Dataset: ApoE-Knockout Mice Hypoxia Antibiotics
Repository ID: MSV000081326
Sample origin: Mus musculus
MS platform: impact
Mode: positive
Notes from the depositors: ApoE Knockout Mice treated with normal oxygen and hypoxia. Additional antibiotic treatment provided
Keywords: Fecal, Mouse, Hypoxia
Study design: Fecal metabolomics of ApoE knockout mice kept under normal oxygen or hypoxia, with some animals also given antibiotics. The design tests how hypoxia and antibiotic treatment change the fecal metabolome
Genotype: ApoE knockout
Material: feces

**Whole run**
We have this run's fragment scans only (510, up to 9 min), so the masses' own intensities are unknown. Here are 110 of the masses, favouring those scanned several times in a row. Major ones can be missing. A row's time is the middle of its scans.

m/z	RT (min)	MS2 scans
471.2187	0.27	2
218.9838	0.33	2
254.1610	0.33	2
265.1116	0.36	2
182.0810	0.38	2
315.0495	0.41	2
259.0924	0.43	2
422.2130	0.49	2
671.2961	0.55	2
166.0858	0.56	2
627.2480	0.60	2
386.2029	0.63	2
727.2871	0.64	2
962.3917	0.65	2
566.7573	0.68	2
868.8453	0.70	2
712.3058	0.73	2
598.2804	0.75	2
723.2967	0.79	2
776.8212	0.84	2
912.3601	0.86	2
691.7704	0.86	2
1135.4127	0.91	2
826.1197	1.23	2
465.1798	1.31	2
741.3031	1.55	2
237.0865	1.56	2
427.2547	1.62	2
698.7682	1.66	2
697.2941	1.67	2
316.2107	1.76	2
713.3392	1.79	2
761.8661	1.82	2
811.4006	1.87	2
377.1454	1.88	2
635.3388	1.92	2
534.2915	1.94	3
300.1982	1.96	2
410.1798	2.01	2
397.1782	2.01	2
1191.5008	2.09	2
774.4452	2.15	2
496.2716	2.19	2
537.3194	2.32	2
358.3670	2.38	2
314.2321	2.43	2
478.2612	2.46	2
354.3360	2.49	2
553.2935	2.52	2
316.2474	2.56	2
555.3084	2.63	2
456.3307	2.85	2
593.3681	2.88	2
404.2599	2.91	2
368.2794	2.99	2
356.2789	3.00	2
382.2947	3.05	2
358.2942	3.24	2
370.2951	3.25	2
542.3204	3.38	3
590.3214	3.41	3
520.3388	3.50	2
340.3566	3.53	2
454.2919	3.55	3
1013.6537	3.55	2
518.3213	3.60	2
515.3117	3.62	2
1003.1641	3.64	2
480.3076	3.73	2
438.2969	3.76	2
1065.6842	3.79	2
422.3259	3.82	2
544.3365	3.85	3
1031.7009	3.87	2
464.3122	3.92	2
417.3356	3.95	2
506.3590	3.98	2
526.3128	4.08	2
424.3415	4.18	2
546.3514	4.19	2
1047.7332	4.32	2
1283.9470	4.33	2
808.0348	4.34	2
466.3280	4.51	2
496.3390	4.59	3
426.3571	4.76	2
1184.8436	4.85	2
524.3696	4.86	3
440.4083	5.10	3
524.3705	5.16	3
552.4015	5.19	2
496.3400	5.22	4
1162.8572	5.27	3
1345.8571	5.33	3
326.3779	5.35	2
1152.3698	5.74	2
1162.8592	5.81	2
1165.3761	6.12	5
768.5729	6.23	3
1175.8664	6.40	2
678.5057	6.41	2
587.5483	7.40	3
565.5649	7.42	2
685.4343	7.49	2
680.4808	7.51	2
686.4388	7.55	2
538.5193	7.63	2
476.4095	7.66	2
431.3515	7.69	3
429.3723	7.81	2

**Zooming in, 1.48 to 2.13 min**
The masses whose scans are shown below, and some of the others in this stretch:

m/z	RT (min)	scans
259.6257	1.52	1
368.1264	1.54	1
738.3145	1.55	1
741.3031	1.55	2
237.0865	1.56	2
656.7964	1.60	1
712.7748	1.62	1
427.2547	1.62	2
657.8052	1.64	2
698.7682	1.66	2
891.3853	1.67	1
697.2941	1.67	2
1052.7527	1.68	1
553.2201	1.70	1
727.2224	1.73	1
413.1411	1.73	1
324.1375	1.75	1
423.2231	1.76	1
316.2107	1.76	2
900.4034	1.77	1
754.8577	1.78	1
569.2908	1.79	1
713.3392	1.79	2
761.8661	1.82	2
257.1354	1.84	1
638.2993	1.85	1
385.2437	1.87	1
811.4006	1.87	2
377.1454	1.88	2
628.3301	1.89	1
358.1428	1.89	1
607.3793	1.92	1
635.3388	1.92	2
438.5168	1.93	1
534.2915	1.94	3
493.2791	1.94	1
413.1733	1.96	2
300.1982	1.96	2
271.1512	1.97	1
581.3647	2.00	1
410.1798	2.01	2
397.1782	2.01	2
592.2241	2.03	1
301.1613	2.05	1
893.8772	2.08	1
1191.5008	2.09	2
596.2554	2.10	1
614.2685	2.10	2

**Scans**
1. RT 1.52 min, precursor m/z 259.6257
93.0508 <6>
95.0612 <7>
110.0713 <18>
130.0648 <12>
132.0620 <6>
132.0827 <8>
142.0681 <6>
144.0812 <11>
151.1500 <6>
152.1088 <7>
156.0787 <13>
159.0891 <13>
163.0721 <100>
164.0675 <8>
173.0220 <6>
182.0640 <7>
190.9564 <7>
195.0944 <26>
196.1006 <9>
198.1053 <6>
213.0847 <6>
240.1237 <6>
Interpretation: Formula: undetermined. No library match.

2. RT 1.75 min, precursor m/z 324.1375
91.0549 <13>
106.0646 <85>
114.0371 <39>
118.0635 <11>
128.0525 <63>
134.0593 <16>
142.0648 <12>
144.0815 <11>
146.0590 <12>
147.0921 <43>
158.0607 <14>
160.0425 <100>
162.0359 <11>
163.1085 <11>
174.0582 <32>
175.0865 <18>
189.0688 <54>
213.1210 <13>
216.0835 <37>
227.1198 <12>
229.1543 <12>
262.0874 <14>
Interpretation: Likely CC1(C)SC(CNC(=O)C(N)c2ccccc2)NC1C(=O)O (C15H21N3O3S, [M+H]+). (p = 0.76).
Candidates for C15H21N3O3S [M+H]+, with the chance of each: CC1(C)SC(CNC(=O)C(N)c2ccccc2)NC1C(=O)O 0.76 | none of these 0.24

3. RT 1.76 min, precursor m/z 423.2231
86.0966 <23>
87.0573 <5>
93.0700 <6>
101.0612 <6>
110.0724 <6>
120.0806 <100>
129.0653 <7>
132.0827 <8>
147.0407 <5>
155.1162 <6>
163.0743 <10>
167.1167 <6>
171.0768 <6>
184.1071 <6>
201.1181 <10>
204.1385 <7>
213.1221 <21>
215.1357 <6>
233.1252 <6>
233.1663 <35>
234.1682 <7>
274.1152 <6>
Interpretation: Assigned ions: 213.1221 C10H17N2O3+, 120.0806 C8H10N+, 86.0966 C5H12N+. C20H31N4O6+; most likely C20H30N4O6 as [M+H]+. No structure assigned. (p = 0.77)

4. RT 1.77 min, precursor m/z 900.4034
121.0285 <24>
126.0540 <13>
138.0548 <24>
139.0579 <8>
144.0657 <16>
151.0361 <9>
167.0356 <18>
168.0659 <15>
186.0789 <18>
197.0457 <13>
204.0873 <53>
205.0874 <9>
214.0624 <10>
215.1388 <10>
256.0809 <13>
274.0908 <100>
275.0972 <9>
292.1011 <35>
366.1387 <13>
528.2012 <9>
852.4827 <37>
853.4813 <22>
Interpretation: Low-mass fragments fit 168.0659 C8H10NO3+, 144.0657 C6H10NO3+. Formula: undetermined. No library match.

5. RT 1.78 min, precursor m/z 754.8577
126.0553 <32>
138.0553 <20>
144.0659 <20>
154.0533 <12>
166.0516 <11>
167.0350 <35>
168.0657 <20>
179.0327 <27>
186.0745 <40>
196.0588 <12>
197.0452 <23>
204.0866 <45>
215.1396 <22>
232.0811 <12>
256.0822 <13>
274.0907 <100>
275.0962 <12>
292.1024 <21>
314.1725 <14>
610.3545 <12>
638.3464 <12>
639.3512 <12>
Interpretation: Low-mass fragments fit 168.0657 C8H10NO3+, 144.0659 C6H10NO3+, 138.0553 C7H8NO2+, 126.0553 C6H8NO2+. Formula: undetermined. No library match.

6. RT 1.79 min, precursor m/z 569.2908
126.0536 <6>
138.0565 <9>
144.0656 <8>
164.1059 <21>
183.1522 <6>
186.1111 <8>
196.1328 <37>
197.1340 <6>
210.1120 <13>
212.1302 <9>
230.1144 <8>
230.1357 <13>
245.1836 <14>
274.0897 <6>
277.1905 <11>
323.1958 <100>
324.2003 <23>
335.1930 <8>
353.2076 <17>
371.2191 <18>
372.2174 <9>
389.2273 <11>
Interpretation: Losses from the precursor: C6H12O6 to 389.2273. Low-mass fragments fit 144.0656 C6H10NO3+. Formula: undetermined. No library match.

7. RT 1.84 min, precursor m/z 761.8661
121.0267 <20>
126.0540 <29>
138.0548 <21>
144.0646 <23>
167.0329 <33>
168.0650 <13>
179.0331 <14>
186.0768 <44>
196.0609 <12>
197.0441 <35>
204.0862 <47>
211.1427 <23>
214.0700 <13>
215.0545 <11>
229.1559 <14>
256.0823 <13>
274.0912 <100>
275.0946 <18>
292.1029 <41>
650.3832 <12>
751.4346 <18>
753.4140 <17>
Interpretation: Low-mass fragments fit 144.0646 C6H10NO3+. Formula: undetermined. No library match.

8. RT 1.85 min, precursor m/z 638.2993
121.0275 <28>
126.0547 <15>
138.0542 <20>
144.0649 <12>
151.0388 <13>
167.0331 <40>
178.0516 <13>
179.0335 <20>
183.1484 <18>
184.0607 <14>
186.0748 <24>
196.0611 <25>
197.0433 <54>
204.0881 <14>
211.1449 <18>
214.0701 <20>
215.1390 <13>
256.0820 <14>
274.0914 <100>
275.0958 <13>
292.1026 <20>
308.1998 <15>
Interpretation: Low-mass fragments fit 144.0649 C6H10NO3+. Formula: undetermined. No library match.

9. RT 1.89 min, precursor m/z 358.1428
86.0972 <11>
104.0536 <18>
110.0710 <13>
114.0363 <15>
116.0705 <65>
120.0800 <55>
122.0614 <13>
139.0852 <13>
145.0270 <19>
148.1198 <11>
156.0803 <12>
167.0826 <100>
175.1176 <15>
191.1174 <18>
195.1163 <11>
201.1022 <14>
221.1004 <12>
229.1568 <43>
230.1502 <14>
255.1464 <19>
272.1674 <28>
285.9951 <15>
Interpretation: C15H24N3O5S+; most likely C15H23N3O5S as [M+H]+. No structure assigned. This scan alone may not settle the call. (p = 0.71)

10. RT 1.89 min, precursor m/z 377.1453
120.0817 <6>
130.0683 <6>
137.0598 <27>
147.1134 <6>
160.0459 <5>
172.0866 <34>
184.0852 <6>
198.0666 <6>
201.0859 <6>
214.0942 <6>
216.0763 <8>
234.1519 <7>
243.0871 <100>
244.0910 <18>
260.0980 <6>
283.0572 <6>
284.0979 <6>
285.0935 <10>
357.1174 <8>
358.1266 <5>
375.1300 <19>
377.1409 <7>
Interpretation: Tentatively Riboflavin, Cc1cc2nc3c(=O)[nH]c(=O)nc-3n(CC(O)C(O)C(O)CO)c2cc1C (C17H20N4O6, [M+H]+). (p = 0.58). Class: Pteridines and derivatives.
Candidates for C17H20N4O6 [M+H]+, with the chance of each: Riboflavin, Cc1cc2nc3c(=O)[nH]c(=O)nc-3n(CC(O)C(O)C(O)CO)c2cc1C 0.58 | Cc1ccc2c(nc3c(=O)[nH]c(=O)nc-3n2CC(O)C(O)C(O)CO)c1C 0.08 | Cc1cc2nc3[nH]c(=O)n(CC(O)C(O)C(O)CO)c(=O)c3nc2cc1C 0.04 | Cc1cc2nc3c(=O)n(O)c(=O)nc-3n(CC(O)C(O)CCO)c2cc1C (in silico) 0.03 | none of these 0.27

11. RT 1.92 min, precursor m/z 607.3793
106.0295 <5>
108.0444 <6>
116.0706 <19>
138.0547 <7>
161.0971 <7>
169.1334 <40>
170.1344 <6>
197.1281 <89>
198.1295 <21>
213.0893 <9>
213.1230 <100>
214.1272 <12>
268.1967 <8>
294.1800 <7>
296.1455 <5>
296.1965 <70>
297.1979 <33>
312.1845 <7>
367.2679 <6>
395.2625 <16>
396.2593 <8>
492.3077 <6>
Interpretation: Tentatively CC(C)C(NC(=O)C1CCCN1)C(=O)NC(C(=O)NC(C(=O)N1CCCC1C(=O)N1CCCC1C(=O)O)C(C)C)C(C)C or a related isomer (C30H50N6O7, [M+H]+). (p = 0.60) Class: Polypeptides.

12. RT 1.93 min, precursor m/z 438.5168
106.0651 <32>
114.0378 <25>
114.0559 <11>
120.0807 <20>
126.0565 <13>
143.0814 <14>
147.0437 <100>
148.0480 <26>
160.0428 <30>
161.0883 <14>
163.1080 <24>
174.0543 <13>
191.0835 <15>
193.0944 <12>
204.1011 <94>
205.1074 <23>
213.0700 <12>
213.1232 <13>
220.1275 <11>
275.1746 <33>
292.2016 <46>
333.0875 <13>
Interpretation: Low-mass fragments fit 143.0814 C6H11N2O2+, 120.0807 C8H10N+, 106.0651 C7H8N+. Commonly read as 120.0807 (phenylalanine immonium), though other structures fit. Formula: undetermined. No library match.

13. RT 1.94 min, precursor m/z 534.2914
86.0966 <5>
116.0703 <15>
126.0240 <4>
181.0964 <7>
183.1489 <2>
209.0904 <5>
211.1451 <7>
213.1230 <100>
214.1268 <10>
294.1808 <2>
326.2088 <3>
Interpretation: C26H40N5O7+; most likely C26H39N5O7 as [M+H]+. No structure assigned. (p = 0.93)

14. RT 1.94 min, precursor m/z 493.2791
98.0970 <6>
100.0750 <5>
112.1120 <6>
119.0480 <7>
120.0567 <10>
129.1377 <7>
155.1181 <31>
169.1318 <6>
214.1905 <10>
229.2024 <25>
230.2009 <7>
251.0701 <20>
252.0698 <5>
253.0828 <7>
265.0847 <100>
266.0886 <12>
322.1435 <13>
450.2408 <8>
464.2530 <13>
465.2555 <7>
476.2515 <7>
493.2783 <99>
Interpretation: C28H37N4O4+; most likely C28H36N4O4 as [M+H]+. No structure assigned. (p = 0.92).
Candidates for C28H36N4O4 [M+H]+, with the chance of each: O=C1C2c3cc(ccc3OC2c2ccc(O)cc2)C2CC(O)=NCCCN1CCCCNCCCN2 0.27 | O=C1CC2NCCCNCCCCN(CCCN1)C(=O)C=Cc1ccc(O)c(c1)Oc1ccc2cc1 0.15 | O=C1CC2NCCCNCCCCN(CCCN1)C(=O)C1c3c(cccc32)OC1c1ccc(O)cc1 0.14 | none of these 0.44

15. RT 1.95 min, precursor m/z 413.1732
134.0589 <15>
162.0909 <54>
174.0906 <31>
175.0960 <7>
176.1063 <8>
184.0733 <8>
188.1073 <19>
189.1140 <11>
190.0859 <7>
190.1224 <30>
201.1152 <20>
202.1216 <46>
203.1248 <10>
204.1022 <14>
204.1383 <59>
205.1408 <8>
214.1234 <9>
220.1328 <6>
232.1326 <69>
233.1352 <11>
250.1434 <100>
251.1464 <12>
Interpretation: Best ion formula, uncertain: C19H29N2O6S+. This scan alone may not settle the call. (p = 0.77)

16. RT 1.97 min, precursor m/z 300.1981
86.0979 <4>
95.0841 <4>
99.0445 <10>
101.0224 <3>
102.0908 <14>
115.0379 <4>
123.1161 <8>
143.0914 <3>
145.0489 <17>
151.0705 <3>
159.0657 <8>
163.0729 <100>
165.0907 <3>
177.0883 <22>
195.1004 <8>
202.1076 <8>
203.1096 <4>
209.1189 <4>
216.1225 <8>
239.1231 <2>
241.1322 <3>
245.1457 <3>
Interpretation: Low-mass fragments fit 123.1161 C9H15+, 99.0445 C5H7O2+. Formula: undetermined. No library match.

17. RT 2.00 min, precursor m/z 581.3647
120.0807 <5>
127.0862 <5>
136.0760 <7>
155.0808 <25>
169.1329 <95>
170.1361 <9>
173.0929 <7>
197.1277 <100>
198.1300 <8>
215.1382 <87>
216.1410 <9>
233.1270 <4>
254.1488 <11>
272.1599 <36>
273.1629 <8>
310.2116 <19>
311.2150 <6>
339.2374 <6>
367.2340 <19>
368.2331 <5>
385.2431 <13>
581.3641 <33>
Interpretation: Peaks explained: 215.1382 C10H19N2O3+, 197.1277 C10H17N2O2+, 169.1329 C9H17N2O+. Tentatively CC(C)CC(NC(=O)C(NC(=O)C1CCCN1)C(C)C)C(=O)NCC(=O)N1CCCC1C(=O)NC(C(=O)O)C(C)C or a related isomer (C28H48N6O7, [M+H]+). (p = 0.50). Class: Polypeptides.
Candidates for C28H48N6O7 [M+H]+, with the chance of each: CC(C)CC(NC(=O)C(NC(=O)C1CCCN1)C(C)C)C(=O)NCC(=O)N1CCCC1C(=O)NC(C(=O)O)C(C)C 0.19 | none of these 0.81

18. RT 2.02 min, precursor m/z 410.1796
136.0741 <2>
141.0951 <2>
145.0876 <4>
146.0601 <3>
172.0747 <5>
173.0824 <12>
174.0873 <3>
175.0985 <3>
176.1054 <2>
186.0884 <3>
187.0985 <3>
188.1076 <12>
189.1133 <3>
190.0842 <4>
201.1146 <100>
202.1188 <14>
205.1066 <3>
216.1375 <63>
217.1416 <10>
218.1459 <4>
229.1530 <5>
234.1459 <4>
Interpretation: Best ion formula, uncertain: C20H28NO8+. This scan alone may not settle the call. (p = 0.71)

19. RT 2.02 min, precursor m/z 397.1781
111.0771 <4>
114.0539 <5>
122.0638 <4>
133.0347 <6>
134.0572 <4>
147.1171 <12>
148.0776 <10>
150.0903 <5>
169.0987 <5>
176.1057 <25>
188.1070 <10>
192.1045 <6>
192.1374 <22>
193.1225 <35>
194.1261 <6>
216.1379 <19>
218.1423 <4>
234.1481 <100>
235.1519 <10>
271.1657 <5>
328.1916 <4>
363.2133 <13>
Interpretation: Assigned ions: 234.1481 C14H20NO2+, 216.1379 C14H18NO+, 193.1225 C12H17O2+, 192.1374 C12H18NO+. C19H29N2O5S+; most likely C19H28N2O5S as [M+H]+. No structure assigned. (p = 0.76)

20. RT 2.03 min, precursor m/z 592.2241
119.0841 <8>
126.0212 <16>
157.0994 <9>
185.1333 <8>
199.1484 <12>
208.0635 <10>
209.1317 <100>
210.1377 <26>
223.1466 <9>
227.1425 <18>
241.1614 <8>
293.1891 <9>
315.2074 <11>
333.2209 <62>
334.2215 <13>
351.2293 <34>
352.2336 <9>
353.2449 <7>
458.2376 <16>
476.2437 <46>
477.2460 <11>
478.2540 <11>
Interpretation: The ion is C26H42NO10S2+. (p = 0.90) Class: Steroids and steroid derivatives.

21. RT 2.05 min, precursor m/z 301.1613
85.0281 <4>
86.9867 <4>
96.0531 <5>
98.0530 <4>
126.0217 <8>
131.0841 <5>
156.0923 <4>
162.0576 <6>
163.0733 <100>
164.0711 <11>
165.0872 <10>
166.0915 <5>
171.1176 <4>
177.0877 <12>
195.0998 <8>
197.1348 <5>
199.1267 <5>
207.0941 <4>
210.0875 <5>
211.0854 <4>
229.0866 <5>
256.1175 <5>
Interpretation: Assigned ions: 177.0877 C6H13N2O4+, 163.0733 C6H7N6+. Best ion formula, uncertain: C11H21N6O4+. (p = 0.52)

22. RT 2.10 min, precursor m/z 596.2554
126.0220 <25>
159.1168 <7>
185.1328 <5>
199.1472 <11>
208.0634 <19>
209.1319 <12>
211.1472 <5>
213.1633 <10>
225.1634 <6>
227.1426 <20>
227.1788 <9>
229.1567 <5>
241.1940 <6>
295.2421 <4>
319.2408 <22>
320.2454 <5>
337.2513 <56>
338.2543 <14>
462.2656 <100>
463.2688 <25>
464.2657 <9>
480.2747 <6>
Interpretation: Tentatively 3-Sulfocholyltaurine, CC(CCC(=O)NCCS(=O)(=O)O)C1CCC2C3C(O)CC4CC(OS(=O)(=O)O)CCC4(C)C3CC(O)C12C or a related isomer (C26H45NO10S2, [M+H]+). (p = 0.53). Class: Steroids and steroid derivatives.
Candidates for C26H45NO10S2 [M+H]+, with the chance of each: 3-Sulfocholyltaurine, CC(CCC(=O)NCCS(=O)(=O)O)C1CCC2C3C(O)CC4CC(OS(=O)(=O)O)CCC4(C)C3CC(O)C12C 0.40 | CC(CCC(=O)NCCS(=O)(=O)O)C1CCC2C3C(OS(=O)(=O)O)CC4CC(O)CCC4(C)C3CC(O)C12C 0.13 | CC(CCC(=O)NCCS(=O)(=O)O)C1CCC2C3C(OS(=O)(=O)O)C(O)C4CC(O)CCC4(C)C3CCC12C 0.06 | none of these 0.41

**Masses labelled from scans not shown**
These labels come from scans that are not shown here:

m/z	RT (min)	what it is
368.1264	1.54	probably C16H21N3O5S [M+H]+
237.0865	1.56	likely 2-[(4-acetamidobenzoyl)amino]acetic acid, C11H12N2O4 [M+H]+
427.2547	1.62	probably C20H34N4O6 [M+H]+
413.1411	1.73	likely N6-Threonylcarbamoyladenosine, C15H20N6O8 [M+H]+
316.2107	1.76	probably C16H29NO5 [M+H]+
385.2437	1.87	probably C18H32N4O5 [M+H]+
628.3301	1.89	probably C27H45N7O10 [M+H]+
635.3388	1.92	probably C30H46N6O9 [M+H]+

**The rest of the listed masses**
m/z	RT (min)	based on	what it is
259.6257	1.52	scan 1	unknown
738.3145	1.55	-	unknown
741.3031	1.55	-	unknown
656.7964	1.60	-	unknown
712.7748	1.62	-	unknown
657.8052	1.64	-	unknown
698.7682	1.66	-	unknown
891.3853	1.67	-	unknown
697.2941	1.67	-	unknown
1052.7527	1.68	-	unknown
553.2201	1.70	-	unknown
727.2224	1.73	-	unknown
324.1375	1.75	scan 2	likely CC1(C)SC(CNC(=O)C(N)c2ccccc2)NC1C(=O)O, C15H21N3O3S [M+H]+
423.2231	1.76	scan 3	probably C20H30N4O6 [M+H]+
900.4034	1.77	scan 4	unknown
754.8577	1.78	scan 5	unknown
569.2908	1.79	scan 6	unknown
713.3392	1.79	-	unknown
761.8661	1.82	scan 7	unknown
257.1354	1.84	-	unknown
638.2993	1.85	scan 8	unknown
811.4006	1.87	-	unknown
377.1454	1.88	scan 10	tentatively Riboflavin, C17H20N4O6 [M+H]+
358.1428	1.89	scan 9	probably C15H23N3O5S [M+H]+
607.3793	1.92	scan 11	tentatively CC(C)C(NC(=O)C1CCCN1)C(=O)NC(C(=O)NC(C(=O)N1CCCC1C(=O)N1CCCC1C(=O)O)C(C)C)C(C)C or an isomer, C30H50N6O7 [M+H]+
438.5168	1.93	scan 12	unknown
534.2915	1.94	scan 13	probably C26H39N5O7 [M+H]+
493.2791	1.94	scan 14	probably C28H36N4O4 [M+H]+
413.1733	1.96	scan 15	tentatively C19H29N2O6S+
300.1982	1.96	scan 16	unknown
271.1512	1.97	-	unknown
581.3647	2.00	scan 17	tentatively CC(C)CC(NC(=O)C(NC(=O)C1CCCN1)C(C)C)C(=O)NCC(=O)N1CCCC1C(=O)NC(C(=O)O)C(C)C or an isomer, C28H48N6O7 [M+H]+
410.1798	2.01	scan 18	tentatively C20H28NO8+
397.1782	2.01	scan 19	probably C19H28N2O5S [M+H]+
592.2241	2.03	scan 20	C26H42NO10S2+
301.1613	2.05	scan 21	tentatively C11H21N6O4+
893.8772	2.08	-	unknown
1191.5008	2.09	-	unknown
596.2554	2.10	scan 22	tentatively 3-Sulfocholyltaurine or an isomer, C26H45NO10S2 [M+H]+
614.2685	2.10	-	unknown